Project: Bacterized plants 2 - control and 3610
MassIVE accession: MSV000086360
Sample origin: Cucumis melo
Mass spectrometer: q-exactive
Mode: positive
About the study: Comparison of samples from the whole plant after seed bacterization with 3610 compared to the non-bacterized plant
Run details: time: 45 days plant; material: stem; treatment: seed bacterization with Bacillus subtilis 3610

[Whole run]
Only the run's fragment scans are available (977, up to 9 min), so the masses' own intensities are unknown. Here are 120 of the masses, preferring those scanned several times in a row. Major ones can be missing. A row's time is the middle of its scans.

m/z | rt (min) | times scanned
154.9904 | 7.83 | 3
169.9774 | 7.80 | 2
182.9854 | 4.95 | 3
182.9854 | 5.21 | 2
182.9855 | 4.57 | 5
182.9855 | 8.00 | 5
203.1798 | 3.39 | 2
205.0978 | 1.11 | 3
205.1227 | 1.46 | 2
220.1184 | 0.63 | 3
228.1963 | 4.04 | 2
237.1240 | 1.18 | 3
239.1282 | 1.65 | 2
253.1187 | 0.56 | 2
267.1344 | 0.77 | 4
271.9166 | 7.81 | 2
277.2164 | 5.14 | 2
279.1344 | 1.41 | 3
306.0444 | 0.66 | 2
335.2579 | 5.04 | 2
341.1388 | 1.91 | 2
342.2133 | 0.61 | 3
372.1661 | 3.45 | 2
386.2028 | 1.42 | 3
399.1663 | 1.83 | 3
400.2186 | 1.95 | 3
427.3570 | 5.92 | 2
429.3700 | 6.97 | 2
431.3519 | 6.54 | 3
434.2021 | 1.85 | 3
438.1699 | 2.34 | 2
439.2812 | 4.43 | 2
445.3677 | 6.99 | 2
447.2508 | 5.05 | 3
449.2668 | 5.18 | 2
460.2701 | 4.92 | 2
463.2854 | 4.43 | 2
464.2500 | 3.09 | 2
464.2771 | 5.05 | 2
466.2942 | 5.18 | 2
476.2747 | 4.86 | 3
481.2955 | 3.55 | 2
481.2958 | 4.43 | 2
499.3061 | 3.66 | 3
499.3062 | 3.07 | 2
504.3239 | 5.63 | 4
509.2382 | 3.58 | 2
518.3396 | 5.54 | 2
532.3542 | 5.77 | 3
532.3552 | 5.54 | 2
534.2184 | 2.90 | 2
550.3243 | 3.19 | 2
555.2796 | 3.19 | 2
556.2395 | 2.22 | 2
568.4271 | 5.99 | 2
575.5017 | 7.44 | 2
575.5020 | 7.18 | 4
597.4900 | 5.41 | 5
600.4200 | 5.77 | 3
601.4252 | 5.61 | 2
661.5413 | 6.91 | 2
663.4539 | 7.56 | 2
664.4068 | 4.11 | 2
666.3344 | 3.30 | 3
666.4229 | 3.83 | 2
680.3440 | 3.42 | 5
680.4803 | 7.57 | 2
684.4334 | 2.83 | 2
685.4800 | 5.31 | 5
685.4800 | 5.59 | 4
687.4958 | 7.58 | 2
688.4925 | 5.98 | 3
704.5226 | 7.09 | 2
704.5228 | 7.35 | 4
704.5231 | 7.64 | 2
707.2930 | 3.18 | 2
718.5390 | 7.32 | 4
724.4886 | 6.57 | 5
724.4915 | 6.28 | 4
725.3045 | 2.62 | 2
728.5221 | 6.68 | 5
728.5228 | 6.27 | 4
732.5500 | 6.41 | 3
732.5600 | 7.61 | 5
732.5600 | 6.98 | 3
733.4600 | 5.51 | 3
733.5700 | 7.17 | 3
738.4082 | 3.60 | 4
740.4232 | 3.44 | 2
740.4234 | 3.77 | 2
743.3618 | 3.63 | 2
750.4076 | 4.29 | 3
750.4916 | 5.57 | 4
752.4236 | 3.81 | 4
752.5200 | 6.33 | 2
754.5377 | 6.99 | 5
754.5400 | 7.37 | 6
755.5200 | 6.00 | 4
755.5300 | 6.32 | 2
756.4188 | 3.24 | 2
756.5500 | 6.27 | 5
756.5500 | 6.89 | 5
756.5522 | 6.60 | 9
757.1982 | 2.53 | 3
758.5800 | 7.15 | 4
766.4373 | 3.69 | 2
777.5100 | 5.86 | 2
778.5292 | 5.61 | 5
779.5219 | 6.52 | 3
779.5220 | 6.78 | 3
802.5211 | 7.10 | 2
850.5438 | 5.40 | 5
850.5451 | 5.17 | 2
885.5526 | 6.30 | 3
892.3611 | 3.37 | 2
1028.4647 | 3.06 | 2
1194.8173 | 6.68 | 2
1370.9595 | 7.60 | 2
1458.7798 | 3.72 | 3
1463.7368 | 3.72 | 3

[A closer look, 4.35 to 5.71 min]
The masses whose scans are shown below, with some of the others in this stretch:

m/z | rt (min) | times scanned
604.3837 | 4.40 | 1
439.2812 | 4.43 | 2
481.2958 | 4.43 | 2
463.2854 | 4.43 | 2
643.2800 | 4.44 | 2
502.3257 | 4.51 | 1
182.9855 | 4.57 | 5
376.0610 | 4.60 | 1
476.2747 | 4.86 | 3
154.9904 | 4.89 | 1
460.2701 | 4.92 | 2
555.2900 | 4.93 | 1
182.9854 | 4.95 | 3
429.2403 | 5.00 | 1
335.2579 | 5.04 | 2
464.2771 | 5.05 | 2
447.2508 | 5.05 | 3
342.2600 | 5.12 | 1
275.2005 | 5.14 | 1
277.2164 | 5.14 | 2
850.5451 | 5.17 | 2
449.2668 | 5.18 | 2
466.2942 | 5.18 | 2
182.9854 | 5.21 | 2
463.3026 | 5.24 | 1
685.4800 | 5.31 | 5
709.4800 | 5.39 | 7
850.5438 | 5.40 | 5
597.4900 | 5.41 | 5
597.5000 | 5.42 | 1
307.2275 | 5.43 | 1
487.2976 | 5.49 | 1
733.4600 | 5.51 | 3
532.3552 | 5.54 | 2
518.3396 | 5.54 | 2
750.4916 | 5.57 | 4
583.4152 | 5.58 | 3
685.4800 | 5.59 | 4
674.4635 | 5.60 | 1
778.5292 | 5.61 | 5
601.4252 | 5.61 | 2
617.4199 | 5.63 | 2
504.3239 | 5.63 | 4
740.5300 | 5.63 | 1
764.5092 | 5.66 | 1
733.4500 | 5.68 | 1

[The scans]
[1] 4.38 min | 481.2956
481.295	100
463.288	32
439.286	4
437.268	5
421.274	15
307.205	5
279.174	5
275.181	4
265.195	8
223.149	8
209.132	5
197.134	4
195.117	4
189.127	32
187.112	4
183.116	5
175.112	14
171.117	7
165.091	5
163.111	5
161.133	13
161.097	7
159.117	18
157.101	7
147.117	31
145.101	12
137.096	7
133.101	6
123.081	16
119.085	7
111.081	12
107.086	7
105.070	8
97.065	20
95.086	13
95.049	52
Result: Likely Cucurbitacin D, CC(C)(O)C=CC(=O)C(C)(O)C1C(O)CC2(C)C3CC=C4C(CC(O)C(=O)C4(C)C)C3(C)C(=O)CC12C or a close isomer (C30H44O7, [M+H-2H2O]+). Estimated probability 0.75. Likely class: Steroids and steroid derivatives.
Peak assignments: 95.049 C6H7O+ | 95.086 C7H11+ | 97.065 C6H9O+ | 105.070 C8H9+ | 107.086 C8H11+ | 111.081 C7H11O+ | 119.085 C9H11+ | 123.081 C8H11O+ | 133.101 C10H13+ | 137.096 C9H13O+ | 145.101 C11H13+ | 147.117 C11H15+ | 157.101 C12H13+ | 159.117 C12H15+ | 161.097 C11H13O+ | 161.133 C12H17+ | 163.111 C11H15O+ | 165.091 C10H13O2+ | 171.117 C13H15+ | 175.112 C12H15O+ | 183.116 C14H15+ | 187.112 C13H15O+ | 189.127 C13H17O+ | 195.117 C15H15+ | 197.134 C15H17+ | 209.132 C16H17+ | 223.149 C17H19+ | 265.195 C20H25+ | 279.174 C20H23O+ | 307.205 C22H27O+ | 421.274 C28H37O3+ | 437.268 C28H37O4+ | 439.286 C28H39O4+ | 481.295 precursor
Ranked candidates: Cucurbitacin D, CC(C)(O)C=CC(=O)C(C)(O)C1C(O)CC2(C)C3CC=C4C(CC(O)C(=O)C4(C)C)C3(C)C(=O)CC12C as [M+H-2H2O]+ 18% | C=C(C)C=CC(=O)C(C)(O)C1C(O)CC2(C)C3CC=C4C(CC(O)C(=O)C4(C)C)C3(C)C(=O)CC12C as [M+H-H2O]+ 13% | other 69%

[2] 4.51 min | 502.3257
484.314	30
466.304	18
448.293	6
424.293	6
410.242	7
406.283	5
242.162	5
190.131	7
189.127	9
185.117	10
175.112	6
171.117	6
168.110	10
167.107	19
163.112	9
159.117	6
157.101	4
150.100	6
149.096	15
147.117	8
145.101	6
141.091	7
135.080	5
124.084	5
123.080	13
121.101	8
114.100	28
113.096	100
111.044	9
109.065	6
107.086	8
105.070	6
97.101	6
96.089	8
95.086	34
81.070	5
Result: Tentative composition C30H45O6+. The selected precursor is its M+1 isotope peak. Estimated probability 0.50.

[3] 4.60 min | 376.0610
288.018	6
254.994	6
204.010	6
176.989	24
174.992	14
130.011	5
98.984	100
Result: Tentative composition C10H26Cl3NO5P+. Another ion of the same compound would help confirm this. Estimated probability 0.53.
Peak assignments: 254.994 C5H14Cl2O5P+

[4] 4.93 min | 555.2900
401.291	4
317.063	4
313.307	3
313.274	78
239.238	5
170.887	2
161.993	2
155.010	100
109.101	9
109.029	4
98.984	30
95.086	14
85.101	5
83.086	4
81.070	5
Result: Likely the lipid LPI 16:0 (C25H49O12P, [M+H-H2O]+). Estimated probability 0.82.
Peak assignments: 81.070 C6H9+ | 85.101 C6H13+ | 95.086 C7H11+ | 98.984 H4O4P+ | 109.101 C8H13+ | 155.010 C3H8O5P+ | 239.238 C16H31O+ | 313.274 C19H37O3+

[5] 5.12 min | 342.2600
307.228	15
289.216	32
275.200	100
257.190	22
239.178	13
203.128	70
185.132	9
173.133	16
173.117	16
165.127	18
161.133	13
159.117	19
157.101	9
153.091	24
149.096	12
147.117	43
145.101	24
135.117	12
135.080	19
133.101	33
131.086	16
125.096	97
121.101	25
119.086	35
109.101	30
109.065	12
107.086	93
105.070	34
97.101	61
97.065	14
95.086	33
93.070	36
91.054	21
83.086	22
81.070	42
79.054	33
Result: Fragments with one fitting formula: 135.117 C10H15+, 133.101 C10H13+, 131.086 C10H11+, 125.096 C8H13O+, 119.086 C9H11+, 109.101 C8H13+, 107.086 C8H11+, 105.070 C8H9+, 97.101 C7H13+, 97.065 C6H9O+, 95.086 C7H11+, 93.070 C7H9+, 91.054 C7H7+, 83.086 C6H11+, 81.070 C6H9+, 79.054 C6H7+. Commonly read as 91.054 (benzyl or tropylium), though other structures fit. No confident formula. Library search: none.

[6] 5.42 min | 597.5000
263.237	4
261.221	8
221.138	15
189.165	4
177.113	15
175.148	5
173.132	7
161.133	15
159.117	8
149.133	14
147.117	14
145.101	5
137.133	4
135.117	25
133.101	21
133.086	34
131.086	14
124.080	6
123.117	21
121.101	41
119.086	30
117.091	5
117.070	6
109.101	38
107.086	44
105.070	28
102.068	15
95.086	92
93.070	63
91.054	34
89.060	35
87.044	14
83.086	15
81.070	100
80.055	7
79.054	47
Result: Fragments with one fitting formula: 173.132 C13H17+, 161.133 C12H17+, 159.117 C12H15+, 149.133 C11H17+, 147.117 C11H15+, 145.101 C11H13+, 135.117 C10H15+, 133.101 C10H13+, 131.086 C10H11+, 123.117 C9H15+, 119.086 C9H11+, 117.091 C6H13O2+, 117.070 C9H9+, 109.101 C8H13+, 107.086 C8H11+, 105.070 C8H9+, 95.086 C7H11+, 93.070 C7H9+, 91.054 C7H7+, 89.060 C4H9O2+, 87.044 C4H7O2+, 83.086 C6H11+, 81.070 C6H9+, 79.054 C6H7+. Commonly read as 91.054 (benzyl or tropylium), 89.060 (polyethylene glycol unit), though other structures fit. No confident formula. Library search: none.

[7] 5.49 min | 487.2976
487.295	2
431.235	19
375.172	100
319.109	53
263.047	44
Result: [M+H]+ of C29H43O4P; best candidate, uncertain: CC(C)(C)c1cc2c(c(C(C)(C)C)c1)OP(=O)(O)Oc1c(cc(C(C)(C)C)cc1C(C)(C)C)C2. Estimated probability 0.54.
Peak assignments: 263.047 C13H12O4P+ | 319.109 C17H20O4P+ | 375.172 C21H28O4P+ | 431.235 C25H36O4P+ | 487.295 precursor
Ranked candidates for C29H43O4P [M+H]+: CC(C)(C)c1cc2c(c(C(C)(C)C)c1)OP(=O)(O)Oc1c(cc(C(C)(C)C)cc1C(C)(C)C)C2 54% | CC(C)(C)c1ccc2c(C(C)(C)C)c1Cc1c(C(C)(C)C)ccc(c1C(C)(C)C)OP(=O)(O)O2 4% | COP1(=O)Oc2c(cc(C(C)(C)C)cc2C(C)(C)C)-c2cc(C(C)(C)C)cc(C(C)(C)C)c2O1 4% | CC(C)(C)c1cc2c(c(C(C)(C)C)c1)Cc1c(cc(C(C)(C)C)cc1C(C)(C)C)OP(=O)(O)O2 4% | other 34%

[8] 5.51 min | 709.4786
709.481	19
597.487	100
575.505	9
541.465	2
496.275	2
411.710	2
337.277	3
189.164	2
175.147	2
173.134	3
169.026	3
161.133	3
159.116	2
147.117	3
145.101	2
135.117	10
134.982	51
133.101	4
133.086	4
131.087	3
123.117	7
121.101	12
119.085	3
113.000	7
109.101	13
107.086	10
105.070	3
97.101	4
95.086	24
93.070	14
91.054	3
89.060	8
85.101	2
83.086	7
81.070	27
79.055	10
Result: C38H71NaO8P+; most likely C38H71O8P as [M+Na]+. No structure assigned. Estimated probability 0.94. Likely class: Glycerophospholipids.
Peak assignments: 79.055 C6H7+ | 81.070 C6H9+ | 83.086 C6H11+ | 93.070 C7H9+ | 95.086 C7H11+ | 107.086 C8H11+ | 109.101 C8H13+ | 123.117 C9H15+ | 133.101 C10H13+ | 134.982 CH5NaO4P+ | 135.117 C10H15+ | 575.505 C37H67O4+ | 709.481 precursor

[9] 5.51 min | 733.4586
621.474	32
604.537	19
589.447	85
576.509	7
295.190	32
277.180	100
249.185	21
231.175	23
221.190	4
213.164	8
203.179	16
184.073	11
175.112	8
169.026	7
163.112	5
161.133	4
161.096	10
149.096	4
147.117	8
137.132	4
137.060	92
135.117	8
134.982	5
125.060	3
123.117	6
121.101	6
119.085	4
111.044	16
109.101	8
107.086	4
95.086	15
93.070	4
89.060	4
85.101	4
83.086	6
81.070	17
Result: Fragments with one fitting formula: 163.112 C11H15O+, 147.117 C11H15+, 135.117 C10H15+, 123.117 C9H15+, 111.044 C6H7O2+, 109.101 C8H13+, 95.086 C7H11+, 83.086 C6H11+, 81.070 C6H9+. Candidate ion formulas, none certain: C38H71O9P2+ 0.16. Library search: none.

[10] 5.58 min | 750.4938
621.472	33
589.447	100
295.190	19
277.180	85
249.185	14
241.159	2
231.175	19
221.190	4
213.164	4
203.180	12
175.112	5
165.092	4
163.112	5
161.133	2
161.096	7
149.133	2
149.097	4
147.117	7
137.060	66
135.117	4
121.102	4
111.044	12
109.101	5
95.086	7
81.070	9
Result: Fragments with one fitting formula: 147.117 C11H15+, 111.044 C6H7O2+, 109.101 C8H13+, 95.086 C7H11+, 81.070 C6H9+. Candidate ion formulas, none certain: C45H68NO8+ 0.28; C38H73NO11P+ 0.17. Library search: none.

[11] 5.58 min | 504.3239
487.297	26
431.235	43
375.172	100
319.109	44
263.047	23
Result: [M+NH4]+ of C29H43O4P; best candidate, uncertain: CC(C)(C)c1cc2c(c(C(C)(C)C)c1)OP(=O)(O)Oc1c(cc(C(C)(C)C)cc1C(C)(C)C)C2. Estimated probability 0.63.
Peak assignments: 263.047 C13H12O4P+ | 319.109 C17H20O4P+ | 375.172 C21H28O4P+ | 431.235 C25H36O4P+ | 487.297 C29H44O4P+
Ranked candidates for C29H43O4P [M+NH4]+: CC(C)(C)c1cc2c(c(C(C)(C)C)c1)OP(=O)(O)Oc1c(cc(C(C)(C)C)cc1C(C)(C)C)C2 63% | other 37%

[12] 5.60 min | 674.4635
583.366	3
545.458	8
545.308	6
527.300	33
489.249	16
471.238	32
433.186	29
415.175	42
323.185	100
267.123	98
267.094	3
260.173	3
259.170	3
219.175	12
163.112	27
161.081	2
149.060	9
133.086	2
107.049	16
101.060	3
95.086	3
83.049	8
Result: Likely CC(C)(C)c1cc(CCC(=O)OCC(CO)(CO)COC(=O)CCc2cc(C(C)(C)C)c(O)c(C(C)(C)C)c2)cc(C(C)(C)C)c1O (C39H60O8, [M+NH4]+). Estimated probability 0.77. Likely class: Benzene and substituted derivatives.
Peak assignments: 83.049 C5H7O+ | 107.049 C7H7O+ hydroxybenzyl | 149.060 C9H9O2+ | 163.112 C11H15O+ | 219.175 C15H23O+ | 267.123 C14H19O5+ | 323.185 C18H27O5+ | 433.186 C23H29O8+ | 489.249 C27H37O8+ | 545.458 C35H61O4+
Ranked candidates for C39H60O8 [M+NH4]+: CC(C)(C)c1cc(CCC(=O)OCC(CO)(CO)COC(=O)CCc2cc(C(C)(C)C)c(O)c(C(C)(C)C)c2)cc(C(C)(C)C)c1O 77% | other 23%

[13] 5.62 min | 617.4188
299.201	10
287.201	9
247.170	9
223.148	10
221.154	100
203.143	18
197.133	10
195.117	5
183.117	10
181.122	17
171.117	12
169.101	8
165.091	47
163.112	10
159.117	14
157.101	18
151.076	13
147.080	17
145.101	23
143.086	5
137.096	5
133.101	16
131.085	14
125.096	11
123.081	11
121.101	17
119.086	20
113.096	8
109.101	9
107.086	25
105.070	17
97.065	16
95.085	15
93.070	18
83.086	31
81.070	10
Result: C40H57O5+; most likely C40H56O5 as [M+H]+. No structure assigned. Estimated probability 0.88. Likely class: Prenol lipids.
Peak assignments: 81.070 C6H9+ | 83.086 C6H11+ | 93.070 C7H9+ | 95.085 C7H11+ | 97.065 C6H9O+ | 105.070 C8H9+ | 107.086 C8H11+ | 109.101 C8H13+ | 113.096 C7H13O+ | 119.086 C9H11+ | 123.081 C8H11O+ | 125.096 C8H13O+ | 131.085 C10H11+ | 133.101 C10H13+ | 137.096 C9H13O+ | 143.086 C11H11+ | 145.101 C11H13+ | 147.080 C10H11O+ | 151.076 C9H11O2+ | 157.101 C12H13+ | 159.117 C12H15+ | 163.112 C11H15O+ | 165.091 C10H13O2+ | 169.101 C13H13+ | 171.117 C13H15+ | 181.122 C11H17O2+ | 183.117 C14H15+ | 195.117 C15H15+ | 197.133 C15H17+ | 203.143 C14H19O+ | 221.154 C14H21O2+ | 223.148 C17H19+ | 247.170 C16H23O2+ | 287.201 C19H27O2+ | 299.201 C20H27O2+

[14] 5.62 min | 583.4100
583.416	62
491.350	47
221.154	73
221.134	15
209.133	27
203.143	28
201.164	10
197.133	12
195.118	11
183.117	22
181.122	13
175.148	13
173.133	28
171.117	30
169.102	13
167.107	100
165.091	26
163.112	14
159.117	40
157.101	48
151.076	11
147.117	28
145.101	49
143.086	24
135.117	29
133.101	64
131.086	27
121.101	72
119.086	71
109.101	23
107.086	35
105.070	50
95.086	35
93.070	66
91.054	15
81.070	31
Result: Candidate ion formulas, none certain: C35H55N2O5+ 0.54. If right, neutral C35H54N2O5, [M+H]+. Under C35H55N2O5+: assigned ions: 221.154 C14H21O2+, 209.133 C16H17+, 203.143 C14H19O+, 201.164 C15H21+, 197.133 C15H17+, 183.117 C14H15+, 181.122 C11H17O2+, 175.148 C13H19+, 173.133 C13H17+, 171.117 C13H15+, 169.102 C13H13+, 167.107 C10H15O2+, 165.091 C10H13O2+, 163.112 C11H15O+, 159.117 C12H15+, 157.101 C12H13+, 151.076 C9H11O2+, 147.117 C11H15+, 145.101 C11H13+, 143.086 C11H11+, 135.117 C10H15+, 133.101 C10H13+, 131.086 C10H11+, 119.086 C9H11+, 109.101 C8H13+, 107.086 C8H11+, 105.070 C8H9+, 95.086 C7H11+, 93.070 C7H9+, 91.054 C7H7+, 81.070 C6H9+. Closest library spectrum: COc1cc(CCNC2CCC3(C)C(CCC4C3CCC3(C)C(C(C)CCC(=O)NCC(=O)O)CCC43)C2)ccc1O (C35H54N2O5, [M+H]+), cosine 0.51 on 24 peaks; too weak to name it.

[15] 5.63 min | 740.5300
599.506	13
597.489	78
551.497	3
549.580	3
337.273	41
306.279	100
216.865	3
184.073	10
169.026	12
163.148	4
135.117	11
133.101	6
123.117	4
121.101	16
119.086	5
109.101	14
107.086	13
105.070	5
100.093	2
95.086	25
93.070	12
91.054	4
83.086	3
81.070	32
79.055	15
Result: Candidate ion formulas, none certain: C41H74NO10+ 0.54. Under C41H74NO10+: assigned product ions: 599.506 C39H67O4+, 597.489 C39H65O4+, 337.273 C21H37O3+, 306.279 C20H36NO+, 135.117 C10H15+, 133.101 C10H13+, 119.086 C9H11+, 109.101 C8H13+, 107.086 C8H11+, 105.070 C8H9+, 95.086 C7H11+, 93.070 C7H9+, 91.054 C7H7+, 81.070 C6H9+, 79.055 C6H7+. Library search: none.

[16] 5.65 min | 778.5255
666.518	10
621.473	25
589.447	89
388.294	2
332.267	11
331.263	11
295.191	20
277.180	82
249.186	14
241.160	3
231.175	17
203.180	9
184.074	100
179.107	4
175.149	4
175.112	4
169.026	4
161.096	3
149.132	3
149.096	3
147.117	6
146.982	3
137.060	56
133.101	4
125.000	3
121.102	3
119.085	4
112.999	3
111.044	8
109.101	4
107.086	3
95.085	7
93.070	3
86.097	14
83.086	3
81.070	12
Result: Fragments with one fitting formula: 147.117 C11H15+, 111.044 C6H7O2+, 95.085 C7H11+, 86.097 C5H12N+, 81.070 C6H9+. No confident formula. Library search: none.

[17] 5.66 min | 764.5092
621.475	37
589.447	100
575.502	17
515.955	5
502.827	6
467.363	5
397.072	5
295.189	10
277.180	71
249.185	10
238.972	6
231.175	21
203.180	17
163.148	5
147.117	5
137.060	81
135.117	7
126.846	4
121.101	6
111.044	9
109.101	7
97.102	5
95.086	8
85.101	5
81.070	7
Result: Fragments with one fitting formula: 135.117 C10H15+, 111.044 C6H7O2+, 109.101 C8H13+, 95.086 C7H11+, 81.070 C6H9+. No confident formula. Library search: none.

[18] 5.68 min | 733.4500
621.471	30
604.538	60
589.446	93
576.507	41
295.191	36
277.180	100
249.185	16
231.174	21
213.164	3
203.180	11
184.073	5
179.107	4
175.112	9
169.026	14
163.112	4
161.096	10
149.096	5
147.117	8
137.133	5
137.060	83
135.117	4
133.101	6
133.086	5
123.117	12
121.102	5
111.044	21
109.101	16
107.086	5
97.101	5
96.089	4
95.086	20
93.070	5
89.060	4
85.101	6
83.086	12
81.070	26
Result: Fragments with one fitting formula: 147.117 C11H15+, 137.133 C10H17+, 133.101 C10H13+, 123.117 C9H15+, 111.044 C6H7O2+, 109.101 C8H13+, 107.086 C8H11+, 97.101 C7H13+, 95.086 C7H11+, 93.070 C7H9+, 85.101 C6H13+, 83.086 C6H11+, 81.070 C6H9+. Candidate ion formulas, none certain: C39H66NaO11+ 0.13. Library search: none.

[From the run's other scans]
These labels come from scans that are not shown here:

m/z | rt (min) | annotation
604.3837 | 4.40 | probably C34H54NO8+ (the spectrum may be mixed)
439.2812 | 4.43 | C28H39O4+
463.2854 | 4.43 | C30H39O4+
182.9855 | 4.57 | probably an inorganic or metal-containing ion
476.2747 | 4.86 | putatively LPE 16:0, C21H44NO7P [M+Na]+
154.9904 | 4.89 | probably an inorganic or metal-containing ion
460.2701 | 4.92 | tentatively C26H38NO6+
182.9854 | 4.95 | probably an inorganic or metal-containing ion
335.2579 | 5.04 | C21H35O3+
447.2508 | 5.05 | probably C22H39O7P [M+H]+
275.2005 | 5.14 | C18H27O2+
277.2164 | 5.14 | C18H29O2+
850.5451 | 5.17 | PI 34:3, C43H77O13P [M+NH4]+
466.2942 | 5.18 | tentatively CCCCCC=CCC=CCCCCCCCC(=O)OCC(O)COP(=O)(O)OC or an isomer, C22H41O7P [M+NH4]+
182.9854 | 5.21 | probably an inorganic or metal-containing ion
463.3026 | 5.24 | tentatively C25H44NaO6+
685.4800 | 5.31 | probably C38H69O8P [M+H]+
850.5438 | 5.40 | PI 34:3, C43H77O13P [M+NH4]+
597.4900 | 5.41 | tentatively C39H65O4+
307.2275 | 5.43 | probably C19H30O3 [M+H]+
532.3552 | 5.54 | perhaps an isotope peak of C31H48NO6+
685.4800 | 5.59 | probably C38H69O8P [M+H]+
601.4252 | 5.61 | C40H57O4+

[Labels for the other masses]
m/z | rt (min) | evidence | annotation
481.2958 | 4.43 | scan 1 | likely Cucurbitacin D or an isomer, C30H44O7 [M+H-2H2O]+
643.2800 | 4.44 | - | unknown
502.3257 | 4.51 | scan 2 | perhaps an isotope peak of C30H45O6+
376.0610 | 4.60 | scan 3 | tentatively C10H26Cl3NO5P+
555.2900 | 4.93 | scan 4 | likely LPI 16:0, C25H49O12P [M+H-H2O]+
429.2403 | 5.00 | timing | probably [M+H-H2O]+ of the molecule that gives 447.2508 (C22H39O7P)
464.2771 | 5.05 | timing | probably [M+NH4]+ of the molecule that gives 447.2508 (C22H39O7P)
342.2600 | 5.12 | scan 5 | unknown
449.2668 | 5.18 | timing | probably [M+H]+ of the molecule that gives 466.2942 (tentatively CCCCCC=CCC=CCCCCCCCC(=O)OCC(O)COP(=O)(O)OC or an isomer)
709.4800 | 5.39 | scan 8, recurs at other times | probably C38H71O8P [M+Na]+ (perhaps background, or a peak's tail)
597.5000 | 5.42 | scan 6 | unknown
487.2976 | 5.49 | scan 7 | tentatively CC(C)(C)c1cc2c(c(C(C)(C)C)c1)OP(=O)(O)Oc1c(cc(C(C)(C)C)cc1C(C)(C)C)C2, C29H43O4P [M+H]+, usually a lab contaminant
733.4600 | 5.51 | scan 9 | unknown
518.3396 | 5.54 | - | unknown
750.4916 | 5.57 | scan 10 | unknown
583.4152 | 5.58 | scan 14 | unknown
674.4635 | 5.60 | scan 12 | likely CC(C)(C)c1cc(CCC(=O)OCC(CO)(CO)COC(=O)CCc2cc(C(C)(C)C)c(O)c(C(C)(C)C)c2)cc(C(C)(C)C)c1O, C39H60O8 [M+NH4]+, usually a lab contaminant
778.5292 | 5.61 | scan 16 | unknown
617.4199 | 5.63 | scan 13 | probably C40H56O5 [M+H]+
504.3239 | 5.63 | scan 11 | tentatively CC(C)(C)c1cc2c(c(C(C)(C)C)c1)OP(=O)(O)Oc1c(cc(C(C)(C)C)cc1C(C)(C)C)C2, C29H43O4P [M+NH4]+, usually a lab contaminant
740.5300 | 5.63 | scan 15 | unknown
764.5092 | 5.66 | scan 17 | unknown
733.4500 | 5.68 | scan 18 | unknown

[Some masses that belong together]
- At 5.05 min, 3 masses probably come from one molecule, C22H39O7P: 447.2508 [M+H]+, 464.2771 [M+NH4]+ and 429.2403 [M+H-H2O]+.
- At 5.18 min, 2 masses probably come from one molecule, tentatively CCCCCC=CCC=CCCCCCCCC(=O)OCC(O)COP(=O)(O)OC or an isomer (C22H41O7P): 466.2942 [M+NH4]+ and 449.2668 [M+H]+.